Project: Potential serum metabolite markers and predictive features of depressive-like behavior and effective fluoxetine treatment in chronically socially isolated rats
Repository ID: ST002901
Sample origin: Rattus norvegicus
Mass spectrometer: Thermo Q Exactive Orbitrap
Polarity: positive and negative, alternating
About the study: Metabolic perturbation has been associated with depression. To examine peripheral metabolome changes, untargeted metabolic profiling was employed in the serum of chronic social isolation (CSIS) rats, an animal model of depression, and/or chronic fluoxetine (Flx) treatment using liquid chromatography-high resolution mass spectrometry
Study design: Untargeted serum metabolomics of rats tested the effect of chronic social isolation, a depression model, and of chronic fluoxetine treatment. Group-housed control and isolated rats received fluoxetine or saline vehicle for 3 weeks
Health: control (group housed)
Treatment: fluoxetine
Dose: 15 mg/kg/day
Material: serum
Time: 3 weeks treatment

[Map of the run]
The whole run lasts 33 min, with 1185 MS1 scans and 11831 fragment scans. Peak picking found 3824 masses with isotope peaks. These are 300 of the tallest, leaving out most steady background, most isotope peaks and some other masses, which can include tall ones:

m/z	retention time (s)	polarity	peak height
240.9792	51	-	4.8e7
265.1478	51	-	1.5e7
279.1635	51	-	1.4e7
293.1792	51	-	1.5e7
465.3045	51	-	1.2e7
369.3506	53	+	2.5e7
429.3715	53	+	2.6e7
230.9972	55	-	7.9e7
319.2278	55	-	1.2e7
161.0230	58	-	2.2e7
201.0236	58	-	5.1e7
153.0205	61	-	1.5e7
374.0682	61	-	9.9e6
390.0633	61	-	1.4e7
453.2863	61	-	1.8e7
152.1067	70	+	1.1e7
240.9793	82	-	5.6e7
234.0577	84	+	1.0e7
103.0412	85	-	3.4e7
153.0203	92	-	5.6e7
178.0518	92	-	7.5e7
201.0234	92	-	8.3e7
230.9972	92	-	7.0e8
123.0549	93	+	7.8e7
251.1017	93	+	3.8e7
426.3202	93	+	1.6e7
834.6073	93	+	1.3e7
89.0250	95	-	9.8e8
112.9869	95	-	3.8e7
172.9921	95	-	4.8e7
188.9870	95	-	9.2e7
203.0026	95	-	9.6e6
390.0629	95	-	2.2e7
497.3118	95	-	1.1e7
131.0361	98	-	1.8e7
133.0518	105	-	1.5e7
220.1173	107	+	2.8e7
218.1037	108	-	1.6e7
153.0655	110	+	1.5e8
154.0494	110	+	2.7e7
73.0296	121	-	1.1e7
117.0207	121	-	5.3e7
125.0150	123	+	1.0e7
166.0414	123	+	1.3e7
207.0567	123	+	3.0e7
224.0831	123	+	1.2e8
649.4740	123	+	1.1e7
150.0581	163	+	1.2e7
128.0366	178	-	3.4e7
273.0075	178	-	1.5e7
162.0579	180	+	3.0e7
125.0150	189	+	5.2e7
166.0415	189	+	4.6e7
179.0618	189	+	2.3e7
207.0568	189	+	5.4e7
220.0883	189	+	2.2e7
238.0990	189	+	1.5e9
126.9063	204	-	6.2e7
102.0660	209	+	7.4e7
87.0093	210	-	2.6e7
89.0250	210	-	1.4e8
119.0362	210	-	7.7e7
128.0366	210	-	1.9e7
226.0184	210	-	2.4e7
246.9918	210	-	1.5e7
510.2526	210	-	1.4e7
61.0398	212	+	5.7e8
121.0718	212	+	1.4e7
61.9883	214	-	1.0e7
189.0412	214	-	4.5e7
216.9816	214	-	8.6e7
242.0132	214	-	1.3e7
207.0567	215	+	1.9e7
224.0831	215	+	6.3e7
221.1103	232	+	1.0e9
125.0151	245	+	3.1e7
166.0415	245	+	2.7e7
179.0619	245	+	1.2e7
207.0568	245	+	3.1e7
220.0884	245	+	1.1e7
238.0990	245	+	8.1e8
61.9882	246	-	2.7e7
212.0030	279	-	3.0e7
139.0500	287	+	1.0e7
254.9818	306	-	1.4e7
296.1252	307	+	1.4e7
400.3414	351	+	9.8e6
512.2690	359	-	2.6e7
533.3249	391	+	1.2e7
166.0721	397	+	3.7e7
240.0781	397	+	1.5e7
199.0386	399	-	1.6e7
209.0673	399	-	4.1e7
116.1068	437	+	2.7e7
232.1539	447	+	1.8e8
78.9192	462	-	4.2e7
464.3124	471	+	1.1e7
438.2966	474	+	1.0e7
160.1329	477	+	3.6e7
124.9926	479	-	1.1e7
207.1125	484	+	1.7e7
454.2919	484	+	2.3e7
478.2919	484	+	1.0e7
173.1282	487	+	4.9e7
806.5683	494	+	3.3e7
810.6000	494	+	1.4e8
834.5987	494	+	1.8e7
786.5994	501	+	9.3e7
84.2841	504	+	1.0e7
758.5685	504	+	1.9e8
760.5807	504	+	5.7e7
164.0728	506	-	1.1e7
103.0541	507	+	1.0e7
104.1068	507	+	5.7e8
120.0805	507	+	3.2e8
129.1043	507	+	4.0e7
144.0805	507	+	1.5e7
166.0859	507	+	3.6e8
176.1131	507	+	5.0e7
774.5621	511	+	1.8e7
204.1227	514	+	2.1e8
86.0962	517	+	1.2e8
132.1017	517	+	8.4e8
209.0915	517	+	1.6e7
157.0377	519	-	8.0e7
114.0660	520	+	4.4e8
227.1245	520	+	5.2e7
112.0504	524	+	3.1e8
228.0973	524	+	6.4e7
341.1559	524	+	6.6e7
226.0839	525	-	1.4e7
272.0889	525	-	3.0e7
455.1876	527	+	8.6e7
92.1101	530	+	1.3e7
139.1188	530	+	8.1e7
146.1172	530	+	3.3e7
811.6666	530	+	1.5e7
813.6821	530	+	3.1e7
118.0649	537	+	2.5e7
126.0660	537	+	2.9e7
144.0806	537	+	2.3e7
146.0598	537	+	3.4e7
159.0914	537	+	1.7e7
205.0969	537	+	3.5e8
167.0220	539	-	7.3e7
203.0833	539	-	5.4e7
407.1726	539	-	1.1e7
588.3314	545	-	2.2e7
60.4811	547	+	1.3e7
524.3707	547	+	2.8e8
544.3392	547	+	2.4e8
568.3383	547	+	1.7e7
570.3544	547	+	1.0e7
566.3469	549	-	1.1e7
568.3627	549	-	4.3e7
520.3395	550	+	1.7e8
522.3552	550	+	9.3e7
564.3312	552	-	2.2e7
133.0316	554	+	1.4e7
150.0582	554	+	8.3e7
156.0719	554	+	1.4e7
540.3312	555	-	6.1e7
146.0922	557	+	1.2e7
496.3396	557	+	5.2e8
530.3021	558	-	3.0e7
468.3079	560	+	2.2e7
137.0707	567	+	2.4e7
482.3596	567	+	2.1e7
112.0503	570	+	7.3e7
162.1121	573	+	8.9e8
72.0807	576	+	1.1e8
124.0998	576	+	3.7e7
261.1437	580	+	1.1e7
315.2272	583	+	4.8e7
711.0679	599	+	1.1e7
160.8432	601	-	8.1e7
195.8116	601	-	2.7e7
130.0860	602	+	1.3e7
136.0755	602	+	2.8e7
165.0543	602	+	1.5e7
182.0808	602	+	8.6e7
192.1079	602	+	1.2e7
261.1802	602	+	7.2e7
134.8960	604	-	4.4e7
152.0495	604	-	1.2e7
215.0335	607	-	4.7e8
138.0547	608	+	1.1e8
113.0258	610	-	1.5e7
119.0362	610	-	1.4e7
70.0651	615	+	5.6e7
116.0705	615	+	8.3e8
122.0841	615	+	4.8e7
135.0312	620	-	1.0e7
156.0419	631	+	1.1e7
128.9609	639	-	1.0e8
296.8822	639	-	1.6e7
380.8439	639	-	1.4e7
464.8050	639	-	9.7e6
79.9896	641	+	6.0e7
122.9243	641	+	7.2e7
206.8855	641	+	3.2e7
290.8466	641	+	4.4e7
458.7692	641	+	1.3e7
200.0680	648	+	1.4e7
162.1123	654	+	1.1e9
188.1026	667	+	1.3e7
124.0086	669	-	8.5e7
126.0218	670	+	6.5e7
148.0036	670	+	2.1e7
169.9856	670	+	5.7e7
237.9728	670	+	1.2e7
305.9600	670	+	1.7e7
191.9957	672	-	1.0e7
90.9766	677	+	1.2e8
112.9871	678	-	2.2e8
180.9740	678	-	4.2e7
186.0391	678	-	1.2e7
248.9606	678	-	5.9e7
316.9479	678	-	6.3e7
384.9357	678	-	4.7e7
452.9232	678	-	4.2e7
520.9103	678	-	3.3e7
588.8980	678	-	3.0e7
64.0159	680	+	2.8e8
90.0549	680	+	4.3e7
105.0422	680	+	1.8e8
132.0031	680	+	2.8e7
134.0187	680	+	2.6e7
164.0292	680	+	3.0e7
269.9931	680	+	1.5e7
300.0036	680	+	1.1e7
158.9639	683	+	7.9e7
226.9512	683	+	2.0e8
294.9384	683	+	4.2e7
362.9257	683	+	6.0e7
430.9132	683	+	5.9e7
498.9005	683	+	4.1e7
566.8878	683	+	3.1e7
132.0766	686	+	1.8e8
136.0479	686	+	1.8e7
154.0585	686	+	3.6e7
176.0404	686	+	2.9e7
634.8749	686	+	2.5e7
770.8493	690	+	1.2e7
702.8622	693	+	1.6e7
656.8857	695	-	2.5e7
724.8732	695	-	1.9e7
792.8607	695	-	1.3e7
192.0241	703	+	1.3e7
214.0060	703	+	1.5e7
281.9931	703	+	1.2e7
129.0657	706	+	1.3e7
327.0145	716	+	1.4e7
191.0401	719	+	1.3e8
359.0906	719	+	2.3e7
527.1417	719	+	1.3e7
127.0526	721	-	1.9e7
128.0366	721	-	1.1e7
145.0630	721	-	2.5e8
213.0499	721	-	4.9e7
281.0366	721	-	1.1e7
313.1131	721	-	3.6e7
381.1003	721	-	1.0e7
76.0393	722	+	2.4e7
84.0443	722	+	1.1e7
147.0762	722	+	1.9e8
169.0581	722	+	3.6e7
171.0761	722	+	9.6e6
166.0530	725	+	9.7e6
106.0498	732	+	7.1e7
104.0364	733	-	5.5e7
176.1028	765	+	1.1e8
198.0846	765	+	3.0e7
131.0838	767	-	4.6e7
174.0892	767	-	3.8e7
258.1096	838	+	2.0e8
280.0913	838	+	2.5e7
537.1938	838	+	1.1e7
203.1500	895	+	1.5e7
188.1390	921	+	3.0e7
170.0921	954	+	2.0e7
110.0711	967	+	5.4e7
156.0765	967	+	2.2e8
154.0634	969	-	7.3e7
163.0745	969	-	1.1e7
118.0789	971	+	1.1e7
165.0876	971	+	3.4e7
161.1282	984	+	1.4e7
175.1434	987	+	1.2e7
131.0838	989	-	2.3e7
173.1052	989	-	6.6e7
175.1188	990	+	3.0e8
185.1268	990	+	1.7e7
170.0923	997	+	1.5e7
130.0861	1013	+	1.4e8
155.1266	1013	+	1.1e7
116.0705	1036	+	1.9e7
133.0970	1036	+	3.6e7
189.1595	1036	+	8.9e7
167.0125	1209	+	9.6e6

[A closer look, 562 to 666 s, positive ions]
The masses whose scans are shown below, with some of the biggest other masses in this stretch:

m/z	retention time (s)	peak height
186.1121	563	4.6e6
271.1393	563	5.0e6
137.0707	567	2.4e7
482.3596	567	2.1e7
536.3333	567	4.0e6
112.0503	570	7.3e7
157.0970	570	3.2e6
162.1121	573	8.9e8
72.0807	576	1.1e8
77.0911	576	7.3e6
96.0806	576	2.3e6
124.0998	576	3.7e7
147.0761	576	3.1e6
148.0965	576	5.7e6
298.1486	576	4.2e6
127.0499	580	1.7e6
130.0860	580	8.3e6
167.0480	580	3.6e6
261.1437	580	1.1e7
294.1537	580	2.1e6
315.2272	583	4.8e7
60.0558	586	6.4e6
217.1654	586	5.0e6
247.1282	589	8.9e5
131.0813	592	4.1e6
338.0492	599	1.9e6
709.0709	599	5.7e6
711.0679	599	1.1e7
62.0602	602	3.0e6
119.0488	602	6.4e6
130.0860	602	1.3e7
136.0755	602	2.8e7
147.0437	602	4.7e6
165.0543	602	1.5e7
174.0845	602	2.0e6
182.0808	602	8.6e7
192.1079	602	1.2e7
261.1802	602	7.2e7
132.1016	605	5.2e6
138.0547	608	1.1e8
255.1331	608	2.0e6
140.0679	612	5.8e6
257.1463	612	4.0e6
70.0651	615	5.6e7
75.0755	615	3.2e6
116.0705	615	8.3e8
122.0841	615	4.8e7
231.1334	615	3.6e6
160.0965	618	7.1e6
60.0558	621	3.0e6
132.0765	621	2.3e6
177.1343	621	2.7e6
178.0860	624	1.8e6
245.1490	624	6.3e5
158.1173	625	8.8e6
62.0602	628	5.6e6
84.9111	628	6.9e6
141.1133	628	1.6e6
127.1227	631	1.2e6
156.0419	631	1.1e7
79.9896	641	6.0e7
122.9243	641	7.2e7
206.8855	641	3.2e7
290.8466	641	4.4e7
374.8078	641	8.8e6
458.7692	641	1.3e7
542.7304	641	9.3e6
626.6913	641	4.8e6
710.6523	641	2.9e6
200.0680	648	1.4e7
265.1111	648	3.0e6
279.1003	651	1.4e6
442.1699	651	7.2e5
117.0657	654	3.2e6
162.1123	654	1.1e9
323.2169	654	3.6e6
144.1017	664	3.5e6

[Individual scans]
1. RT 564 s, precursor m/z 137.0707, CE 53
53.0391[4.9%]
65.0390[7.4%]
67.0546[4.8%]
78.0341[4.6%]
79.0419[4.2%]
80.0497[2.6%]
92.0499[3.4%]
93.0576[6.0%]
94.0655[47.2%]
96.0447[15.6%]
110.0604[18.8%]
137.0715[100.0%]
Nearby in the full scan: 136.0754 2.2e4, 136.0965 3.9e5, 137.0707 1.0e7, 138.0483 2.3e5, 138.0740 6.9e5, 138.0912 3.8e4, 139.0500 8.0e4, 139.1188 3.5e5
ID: Level 2: 1-Methylnicotinamide | C7H9N2O | [M]+ | c1cc[n+](C)cc1C(N)=O Regioisomers cannot be ruled out by MS2.

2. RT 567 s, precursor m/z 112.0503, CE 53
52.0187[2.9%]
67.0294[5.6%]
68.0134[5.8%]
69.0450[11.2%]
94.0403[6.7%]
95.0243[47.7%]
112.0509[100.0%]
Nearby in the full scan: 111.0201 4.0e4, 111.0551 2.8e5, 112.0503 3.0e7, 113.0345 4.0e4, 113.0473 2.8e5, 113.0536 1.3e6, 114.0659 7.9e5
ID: [M+H]+, C4H5N3O, Nc1ccnc(=O)[nH]1, Cytosine [level 2]

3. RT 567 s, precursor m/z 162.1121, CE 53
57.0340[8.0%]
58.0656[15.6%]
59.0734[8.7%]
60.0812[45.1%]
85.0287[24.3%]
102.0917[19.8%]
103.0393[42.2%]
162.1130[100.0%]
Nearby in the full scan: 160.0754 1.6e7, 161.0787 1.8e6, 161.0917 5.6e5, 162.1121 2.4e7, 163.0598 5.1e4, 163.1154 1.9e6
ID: The ion is C7H16NO3+. (p = 1.00)

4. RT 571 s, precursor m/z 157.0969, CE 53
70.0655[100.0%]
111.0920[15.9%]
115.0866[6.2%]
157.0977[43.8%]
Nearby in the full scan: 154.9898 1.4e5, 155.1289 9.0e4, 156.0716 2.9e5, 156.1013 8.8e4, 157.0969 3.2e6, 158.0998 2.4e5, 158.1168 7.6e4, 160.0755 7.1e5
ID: Likely formula C7H12N2O2 ([M+H]+, ion C7H13N2O2+). (p = 0.90). Likely class: Carboxylic acids and derivatives.
Chance of each structure for C7H12N2O2 [M+H]+: 4-Homoectoine, CC1=NCCCC(C(=O)O)N1: 18%; other: 82%

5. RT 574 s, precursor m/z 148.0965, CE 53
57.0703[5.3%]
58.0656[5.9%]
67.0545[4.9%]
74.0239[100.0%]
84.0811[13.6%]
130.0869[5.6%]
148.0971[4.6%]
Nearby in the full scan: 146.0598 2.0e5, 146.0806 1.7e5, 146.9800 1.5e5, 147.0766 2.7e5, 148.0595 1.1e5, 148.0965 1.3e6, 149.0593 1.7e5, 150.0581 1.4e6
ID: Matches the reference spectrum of Hydroxyisoleucine. Formula C6H13NO3, ion [M+H]+, structure CC(O)C(C)C(N)C(=O)O.

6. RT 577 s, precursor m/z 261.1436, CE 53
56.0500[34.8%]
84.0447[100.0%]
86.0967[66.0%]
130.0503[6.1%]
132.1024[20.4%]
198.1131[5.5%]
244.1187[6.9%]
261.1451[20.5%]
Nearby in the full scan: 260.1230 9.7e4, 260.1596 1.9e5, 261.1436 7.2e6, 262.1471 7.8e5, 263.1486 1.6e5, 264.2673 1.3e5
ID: Tentative: gamma-Glutamylleucine (C11H20N2O5, [M+H]+), CC(C)CC(NC(=O)CCC(N)C(=O)O)C(=O)O, or a close isomer.

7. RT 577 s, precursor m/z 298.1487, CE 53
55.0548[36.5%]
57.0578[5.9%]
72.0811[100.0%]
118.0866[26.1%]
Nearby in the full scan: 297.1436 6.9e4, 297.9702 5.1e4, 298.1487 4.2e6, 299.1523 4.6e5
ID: Level 4: C11H23NO8 | [M+H]+.

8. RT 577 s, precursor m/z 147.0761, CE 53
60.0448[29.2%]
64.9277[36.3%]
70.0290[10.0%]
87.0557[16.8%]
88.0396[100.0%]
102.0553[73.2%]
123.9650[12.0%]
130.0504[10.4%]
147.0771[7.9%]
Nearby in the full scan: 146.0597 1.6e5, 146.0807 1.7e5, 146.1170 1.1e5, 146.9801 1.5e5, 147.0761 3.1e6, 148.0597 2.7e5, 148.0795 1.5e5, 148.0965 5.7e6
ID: [M+H]+ of Asparagine methyl ester (C5H10N2O3); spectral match. COC(=O)C(N)CC(N)=O

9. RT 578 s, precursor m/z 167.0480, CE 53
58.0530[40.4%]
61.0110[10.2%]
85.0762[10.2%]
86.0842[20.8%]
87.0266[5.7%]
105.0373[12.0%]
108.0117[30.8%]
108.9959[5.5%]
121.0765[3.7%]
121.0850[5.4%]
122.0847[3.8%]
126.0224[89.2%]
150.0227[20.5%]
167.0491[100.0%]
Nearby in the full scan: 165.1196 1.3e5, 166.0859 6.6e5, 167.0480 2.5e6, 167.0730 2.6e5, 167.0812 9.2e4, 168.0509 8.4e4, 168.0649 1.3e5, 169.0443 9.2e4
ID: The ion is C4H11N2O3S+. (p = 0.99) Likely class: Organic sulfonic acids and derivatives.

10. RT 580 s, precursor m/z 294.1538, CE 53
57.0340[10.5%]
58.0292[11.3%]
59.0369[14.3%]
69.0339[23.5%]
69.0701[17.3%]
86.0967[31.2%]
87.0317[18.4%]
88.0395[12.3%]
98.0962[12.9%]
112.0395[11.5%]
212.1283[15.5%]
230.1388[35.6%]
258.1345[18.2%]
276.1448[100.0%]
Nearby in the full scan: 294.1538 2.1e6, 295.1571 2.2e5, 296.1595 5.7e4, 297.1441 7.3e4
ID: Likely formula C12H23NO7 ([M+H]+, ion C12H24NO7+). (p = 0.96).
Chance of each structure for C12H23NO7 [M+H]+: CC(C)CC(NC(C=O)C(O)C(O)C(O)CO)C(=O)O: 15%; CCC(C)C(NC(C=O)C(O)C(O)C(O)CO)C(=O)O (in silico): 5%; other: 80%

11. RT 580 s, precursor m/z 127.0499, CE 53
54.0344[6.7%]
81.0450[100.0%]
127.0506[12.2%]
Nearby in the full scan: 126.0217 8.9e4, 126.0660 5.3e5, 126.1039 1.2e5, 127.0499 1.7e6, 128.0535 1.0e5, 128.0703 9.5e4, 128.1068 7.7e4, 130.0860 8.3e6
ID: Likely formula C5H6N2O2 ([M+H]+, ion C5H7N2O2+). (p = 1.00).
Chance of each structure for C5H6N2O2 [M+H]+: 4-imidazoleacetic acid, O=C(O)Cc1cnc[nH]1: 28%; 4,5-dihydropyrimidine-4-carboxylic acid, O=C(O)C1CC=NC=N1: 12%; other: 60%

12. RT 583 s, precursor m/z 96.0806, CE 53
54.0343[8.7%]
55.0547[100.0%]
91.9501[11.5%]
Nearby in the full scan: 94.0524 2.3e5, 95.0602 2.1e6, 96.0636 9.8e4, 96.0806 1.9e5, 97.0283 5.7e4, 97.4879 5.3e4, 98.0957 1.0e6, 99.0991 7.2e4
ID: The ion is C6H10N+. (p = 0.99)

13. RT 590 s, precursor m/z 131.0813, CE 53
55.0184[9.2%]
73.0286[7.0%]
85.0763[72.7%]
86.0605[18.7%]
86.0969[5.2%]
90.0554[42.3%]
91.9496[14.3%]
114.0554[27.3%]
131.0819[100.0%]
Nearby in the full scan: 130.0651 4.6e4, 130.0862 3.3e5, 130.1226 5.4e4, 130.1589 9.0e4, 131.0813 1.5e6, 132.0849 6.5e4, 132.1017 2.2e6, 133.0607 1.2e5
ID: The ion is C5H11N2O2+. (p = 1.00) Likely class: Carboxylic acids and derivatives.

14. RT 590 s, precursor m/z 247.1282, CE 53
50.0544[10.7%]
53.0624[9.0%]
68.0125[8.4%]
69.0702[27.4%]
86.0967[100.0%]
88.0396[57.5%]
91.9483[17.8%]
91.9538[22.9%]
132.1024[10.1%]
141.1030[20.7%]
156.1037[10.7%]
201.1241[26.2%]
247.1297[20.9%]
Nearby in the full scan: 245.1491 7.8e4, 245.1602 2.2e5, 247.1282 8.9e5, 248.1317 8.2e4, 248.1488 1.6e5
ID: Likely formula C10H18N2O5 ([M+H]+, ion C10H19N2O5+). (p = 0.88)

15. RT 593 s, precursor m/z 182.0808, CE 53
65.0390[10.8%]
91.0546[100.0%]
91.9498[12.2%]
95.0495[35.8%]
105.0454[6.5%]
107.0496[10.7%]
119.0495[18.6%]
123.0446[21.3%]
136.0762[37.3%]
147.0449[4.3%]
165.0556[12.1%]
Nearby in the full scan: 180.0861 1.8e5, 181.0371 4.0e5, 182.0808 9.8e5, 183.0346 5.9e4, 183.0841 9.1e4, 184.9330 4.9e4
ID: C9H11NO3, seen as [M+H]+. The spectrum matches Tyrosine, c1cc(O)ccc1CC(N)C(=O)O (MSI level 2).

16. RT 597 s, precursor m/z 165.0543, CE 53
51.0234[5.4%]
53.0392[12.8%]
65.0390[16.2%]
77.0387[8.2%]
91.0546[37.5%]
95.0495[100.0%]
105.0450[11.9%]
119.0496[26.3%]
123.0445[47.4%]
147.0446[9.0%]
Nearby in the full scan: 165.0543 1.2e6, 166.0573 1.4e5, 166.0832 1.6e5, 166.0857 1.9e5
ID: Comes out with scan 15, and together they fit one molecule, C9H11NO3, as [M+H]+ there and [M+H-NH3]+ here. That would make the ion C9H9O3+.

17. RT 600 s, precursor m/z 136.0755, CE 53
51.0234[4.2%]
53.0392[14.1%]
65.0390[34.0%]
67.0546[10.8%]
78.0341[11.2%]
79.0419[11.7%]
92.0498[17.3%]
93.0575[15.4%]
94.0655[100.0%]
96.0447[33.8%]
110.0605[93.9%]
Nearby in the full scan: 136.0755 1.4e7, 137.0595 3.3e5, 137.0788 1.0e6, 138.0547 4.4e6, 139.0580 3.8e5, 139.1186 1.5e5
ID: Elutes with scan 15, whose fragments include this mass, so it may be a piece broken off in the ion source. From this scan alone: The ion is C8H10NO+. (p = 1.00)

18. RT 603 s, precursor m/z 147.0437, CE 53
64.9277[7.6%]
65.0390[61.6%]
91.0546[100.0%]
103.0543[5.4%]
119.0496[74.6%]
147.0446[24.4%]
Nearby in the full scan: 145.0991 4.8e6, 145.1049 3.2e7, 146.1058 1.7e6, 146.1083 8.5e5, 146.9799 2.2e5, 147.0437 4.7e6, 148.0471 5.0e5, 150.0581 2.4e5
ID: The ion is C9H7O2+. (p = 1.00)

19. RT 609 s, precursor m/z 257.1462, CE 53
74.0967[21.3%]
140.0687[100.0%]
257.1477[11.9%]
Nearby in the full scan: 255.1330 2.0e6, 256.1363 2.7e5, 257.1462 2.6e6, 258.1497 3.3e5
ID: The ion is C10H22N2NaO4+. (p = 0.97)

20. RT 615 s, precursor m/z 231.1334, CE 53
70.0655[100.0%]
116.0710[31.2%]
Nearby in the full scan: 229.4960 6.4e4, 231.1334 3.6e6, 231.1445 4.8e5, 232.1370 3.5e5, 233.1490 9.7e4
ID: The ion is C10H19N2O4+. (p = 1.00) Likely class: Carboxylic acids and derivatives.

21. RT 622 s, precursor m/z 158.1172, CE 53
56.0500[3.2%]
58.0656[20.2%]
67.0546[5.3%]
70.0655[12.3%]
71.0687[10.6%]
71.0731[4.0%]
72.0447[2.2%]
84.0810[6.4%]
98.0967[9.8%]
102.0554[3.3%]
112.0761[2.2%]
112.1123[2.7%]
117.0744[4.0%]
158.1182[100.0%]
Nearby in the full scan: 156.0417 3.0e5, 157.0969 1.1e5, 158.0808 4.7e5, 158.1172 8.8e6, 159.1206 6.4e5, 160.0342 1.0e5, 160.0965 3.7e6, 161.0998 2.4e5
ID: The ion is C8H16NO2+. (p = 0.98)

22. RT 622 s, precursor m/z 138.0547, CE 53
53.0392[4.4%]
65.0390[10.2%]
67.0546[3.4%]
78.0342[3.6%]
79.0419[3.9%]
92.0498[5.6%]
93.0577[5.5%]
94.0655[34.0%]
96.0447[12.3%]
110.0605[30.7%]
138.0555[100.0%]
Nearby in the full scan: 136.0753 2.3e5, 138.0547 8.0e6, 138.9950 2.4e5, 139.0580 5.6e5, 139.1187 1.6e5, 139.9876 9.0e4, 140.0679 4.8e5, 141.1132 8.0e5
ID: The ion is C7H8NO2+. (p = 1.00)

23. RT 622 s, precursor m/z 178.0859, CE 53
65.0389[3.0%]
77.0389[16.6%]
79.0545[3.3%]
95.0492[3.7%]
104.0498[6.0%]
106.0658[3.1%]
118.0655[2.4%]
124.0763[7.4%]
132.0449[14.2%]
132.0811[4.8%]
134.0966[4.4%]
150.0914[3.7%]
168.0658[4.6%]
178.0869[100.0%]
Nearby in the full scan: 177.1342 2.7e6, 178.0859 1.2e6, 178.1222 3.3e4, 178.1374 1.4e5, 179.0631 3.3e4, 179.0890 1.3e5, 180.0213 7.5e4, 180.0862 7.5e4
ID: The ion is C10H12NO2+. (p = 0.95)

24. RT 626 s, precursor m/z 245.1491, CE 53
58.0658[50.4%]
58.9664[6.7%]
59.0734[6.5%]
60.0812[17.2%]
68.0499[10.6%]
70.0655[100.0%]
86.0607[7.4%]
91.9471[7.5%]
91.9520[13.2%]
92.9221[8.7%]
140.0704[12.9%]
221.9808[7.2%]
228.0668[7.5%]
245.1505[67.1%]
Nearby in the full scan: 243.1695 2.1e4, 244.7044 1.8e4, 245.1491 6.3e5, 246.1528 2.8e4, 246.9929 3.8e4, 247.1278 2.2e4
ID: The ion is C11H21N2O4+. (p = 0.98)

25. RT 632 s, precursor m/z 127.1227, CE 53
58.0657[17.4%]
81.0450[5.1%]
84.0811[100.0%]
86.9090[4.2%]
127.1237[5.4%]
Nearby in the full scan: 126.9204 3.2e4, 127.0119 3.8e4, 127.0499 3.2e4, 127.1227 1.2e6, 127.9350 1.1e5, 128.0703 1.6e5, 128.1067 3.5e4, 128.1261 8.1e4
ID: Likely formula C7H14N2 ([M+H]+, ion C7H15N2+). (p = 0.72)

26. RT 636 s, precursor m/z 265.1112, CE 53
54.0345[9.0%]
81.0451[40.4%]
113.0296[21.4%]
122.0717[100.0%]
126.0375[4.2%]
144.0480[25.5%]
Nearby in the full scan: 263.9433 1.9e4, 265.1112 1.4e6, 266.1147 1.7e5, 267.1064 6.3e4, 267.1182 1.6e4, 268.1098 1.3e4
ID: Level 2: Thiamine | C12H17N4OS | [M]+ | Cc1ncc(C[n+]2csc(CCO)c2C)c(=N)[nH]1 No standard was run, so an isomer is possible.

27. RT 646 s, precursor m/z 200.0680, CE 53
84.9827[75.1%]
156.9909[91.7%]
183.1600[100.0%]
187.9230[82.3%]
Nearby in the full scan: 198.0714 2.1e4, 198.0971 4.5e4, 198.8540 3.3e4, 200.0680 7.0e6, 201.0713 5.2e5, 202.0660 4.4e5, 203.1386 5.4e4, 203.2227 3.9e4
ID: The ion is C7H15KNO3+. Another ion of the same compound would help confirm this. Much of the strong signal is not assigned to this ion.

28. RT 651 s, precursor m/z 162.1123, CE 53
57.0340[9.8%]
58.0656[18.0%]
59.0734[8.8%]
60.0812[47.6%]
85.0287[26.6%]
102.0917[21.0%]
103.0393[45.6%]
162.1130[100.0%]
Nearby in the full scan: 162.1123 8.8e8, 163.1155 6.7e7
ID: The ion is C7H16NO3+. (p = 1.00)

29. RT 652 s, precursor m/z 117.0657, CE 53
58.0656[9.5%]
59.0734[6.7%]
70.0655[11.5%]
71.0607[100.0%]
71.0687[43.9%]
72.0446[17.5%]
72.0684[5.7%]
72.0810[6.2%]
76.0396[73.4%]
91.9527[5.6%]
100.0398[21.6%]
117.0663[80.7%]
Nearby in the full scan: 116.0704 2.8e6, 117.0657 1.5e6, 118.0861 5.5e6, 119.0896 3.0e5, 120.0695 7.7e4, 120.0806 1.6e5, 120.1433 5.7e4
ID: The ion is C4H9N2O2+. (p = 1.00)

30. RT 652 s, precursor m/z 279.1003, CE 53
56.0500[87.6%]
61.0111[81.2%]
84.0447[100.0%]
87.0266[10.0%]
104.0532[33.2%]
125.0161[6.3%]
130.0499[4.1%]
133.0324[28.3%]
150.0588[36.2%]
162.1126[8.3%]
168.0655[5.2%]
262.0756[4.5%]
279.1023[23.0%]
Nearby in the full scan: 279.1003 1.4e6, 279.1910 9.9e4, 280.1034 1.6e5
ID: [M+H]+ of C10H18N2O5S. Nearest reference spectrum gamma-Glutamylmethionine, C(CCSC)(NC(=O)CCC(N)C(=O)O)C(=O)O; the fit is partial, so an isomer is as likely.

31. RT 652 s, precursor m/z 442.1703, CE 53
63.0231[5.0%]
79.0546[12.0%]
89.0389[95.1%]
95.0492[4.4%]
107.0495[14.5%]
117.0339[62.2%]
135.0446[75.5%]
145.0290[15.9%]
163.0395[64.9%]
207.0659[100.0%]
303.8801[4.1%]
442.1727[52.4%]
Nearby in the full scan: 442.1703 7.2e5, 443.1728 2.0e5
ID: Likely formula C20H28NO10 ([M]+, ion C20H28NO10+). (p = 0.77).
Chance of each structure for C20H28NO10 [M]+: C[N+](C)(C)CCOC(=O)C=Cc1ccc(OC2OC(C(=O)O)C(O)C(O)C2O)c(O)c1 (in silico): 14%; C[N+](C)(C)CCOC(=O)C=Cc1ccc(O)c(OC2OC(C(=O)O)C(O)C(O)C2O)c1 (in silico): 6%; other: 80%

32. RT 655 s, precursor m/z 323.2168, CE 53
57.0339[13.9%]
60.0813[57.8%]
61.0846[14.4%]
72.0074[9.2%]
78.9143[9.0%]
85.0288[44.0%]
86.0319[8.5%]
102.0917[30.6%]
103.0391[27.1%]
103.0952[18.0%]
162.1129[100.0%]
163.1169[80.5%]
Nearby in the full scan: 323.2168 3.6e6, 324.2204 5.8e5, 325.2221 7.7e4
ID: Tentative composition C14H31N2O6+. This scan alone may not settle the call. (p = 0.85)

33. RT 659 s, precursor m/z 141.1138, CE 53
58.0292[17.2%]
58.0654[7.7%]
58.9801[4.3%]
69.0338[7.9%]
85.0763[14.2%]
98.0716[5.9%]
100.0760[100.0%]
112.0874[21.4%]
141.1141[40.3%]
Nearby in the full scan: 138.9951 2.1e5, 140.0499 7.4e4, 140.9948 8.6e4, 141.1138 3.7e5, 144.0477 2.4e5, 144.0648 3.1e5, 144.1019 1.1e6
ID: The ion is C6H13N4+. Much of the strong signal is not assigned to this ion.

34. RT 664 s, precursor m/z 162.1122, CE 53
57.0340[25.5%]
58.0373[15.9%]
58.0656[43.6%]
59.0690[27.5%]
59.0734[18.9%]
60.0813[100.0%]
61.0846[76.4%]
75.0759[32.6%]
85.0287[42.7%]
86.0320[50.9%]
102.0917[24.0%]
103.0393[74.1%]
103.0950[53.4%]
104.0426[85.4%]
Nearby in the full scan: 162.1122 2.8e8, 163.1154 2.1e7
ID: The ion is C7H16NO3+. Much of the strong signal is not assigned to this ion.

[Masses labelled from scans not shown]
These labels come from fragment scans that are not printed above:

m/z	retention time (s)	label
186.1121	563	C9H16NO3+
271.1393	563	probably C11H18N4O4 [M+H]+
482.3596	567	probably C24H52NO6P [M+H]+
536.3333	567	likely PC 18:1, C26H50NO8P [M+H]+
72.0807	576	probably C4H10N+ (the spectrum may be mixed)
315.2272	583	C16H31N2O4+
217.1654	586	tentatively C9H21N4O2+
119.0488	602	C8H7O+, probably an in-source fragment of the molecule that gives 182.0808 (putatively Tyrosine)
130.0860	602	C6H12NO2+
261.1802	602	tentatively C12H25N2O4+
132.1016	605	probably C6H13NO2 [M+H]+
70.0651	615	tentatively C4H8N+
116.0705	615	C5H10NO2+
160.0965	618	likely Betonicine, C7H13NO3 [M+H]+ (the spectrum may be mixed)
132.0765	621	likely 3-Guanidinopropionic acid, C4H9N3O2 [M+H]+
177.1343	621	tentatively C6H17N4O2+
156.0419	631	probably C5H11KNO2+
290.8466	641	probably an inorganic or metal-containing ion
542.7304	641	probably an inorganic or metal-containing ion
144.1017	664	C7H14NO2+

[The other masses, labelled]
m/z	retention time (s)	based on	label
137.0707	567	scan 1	putatively 1-Methylnicotinamide, C7H9N2O [M]+
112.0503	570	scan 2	putatively Cytosine, C4H5N3O [M+H]+
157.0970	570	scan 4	probably C7H12N2O2 [M+H]+
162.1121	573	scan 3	C7H16NO3+
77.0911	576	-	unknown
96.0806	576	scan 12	C6H10N+
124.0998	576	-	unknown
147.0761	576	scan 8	putatively Asparagine methyl ester, C5H10N2O3 [M+H]+
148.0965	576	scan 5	putatively Hydroxyisoleucine, C6H13NO3 [M+H]+
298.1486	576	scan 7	probably C11H23NO8 [M+H]+
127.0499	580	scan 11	probably C5H6N2O2 [M+H]+
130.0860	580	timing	probably [M+H-H2O]+ of the molecule that gives 148.0965 (putatively Hydroxyisoleucine)
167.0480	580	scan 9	C4H11N2O3S+
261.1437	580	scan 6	tentatively gamma-Glutamylleucine or an isomer, C11H20N2O5 [M+H]+
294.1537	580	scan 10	probably C12H23NO7 [M+H]+
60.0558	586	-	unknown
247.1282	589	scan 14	probably C10H18N2O5 [M+H]+
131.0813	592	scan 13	C5H11N2O2+
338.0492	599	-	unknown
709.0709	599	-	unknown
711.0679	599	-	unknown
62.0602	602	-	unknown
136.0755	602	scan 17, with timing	C8H10NO+, probably an in-source fragment of the molecule that gives 182.0808 (putatively Tyrosine)
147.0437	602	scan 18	C9H7O2+
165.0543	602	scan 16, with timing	probably [M+H-NH3]+ of the molecule that gives 182.0808 (putatively Tyrosine)
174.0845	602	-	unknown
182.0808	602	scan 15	putatively Tyrosine, C9H11NO3 [M+H]+
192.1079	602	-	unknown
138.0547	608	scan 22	C7H8NO2+
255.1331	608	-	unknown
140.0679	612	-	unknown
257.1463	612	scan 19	C10H22N2NaO4+
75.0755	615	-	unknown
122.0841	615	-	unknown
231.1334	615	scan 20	C10H19N2O4+
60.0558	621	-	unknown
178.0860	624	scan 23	C10H12NO2+
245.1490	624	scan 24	C11H21N2O4+
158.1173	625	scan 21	C8H16NO2+
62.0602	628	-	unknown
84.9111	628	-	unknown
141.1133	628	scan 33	probably C6H13N4+ (the spectrum may be mixed)
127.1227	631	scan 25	probably C7H14N2 [M+H]+
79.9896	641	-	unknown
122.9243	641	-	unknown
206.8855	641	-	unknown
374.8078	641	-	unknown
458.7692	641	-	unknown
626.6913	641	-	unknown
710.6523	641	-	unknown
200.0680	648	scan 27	probably C7H15KNO3+ (the spectrum may be mixed)
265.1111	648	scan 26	putatively Thiamine, C12H17N4OS [M]+
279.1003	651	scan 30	tentatively gamma-Glutamylmethionine or an isomer, C10H18N2O5S [M+H]+
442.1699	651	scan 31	probably C20H28NO10 [M]+
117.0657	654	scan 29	C4H9N2O2+
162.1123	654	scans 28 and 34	C7H16NO3+
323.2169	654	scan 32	tentatively C14H31N2O6+

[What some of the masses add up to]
- At 576 s, 2 masses probably come from one molecule, putatively Hydroxyisoleucine (C6H13NO3): 148.0965 [M+H]+ and 130.0860 [M+H-H2O]+.
- At 602 s, 4 masses probably come from one molecule, putatively Tyrosine (C9H11NO3): 182.0808 [M+H]+, 165.0543 [M+H-NH3]+, 119.0488 fragment and 136.0755 fragment.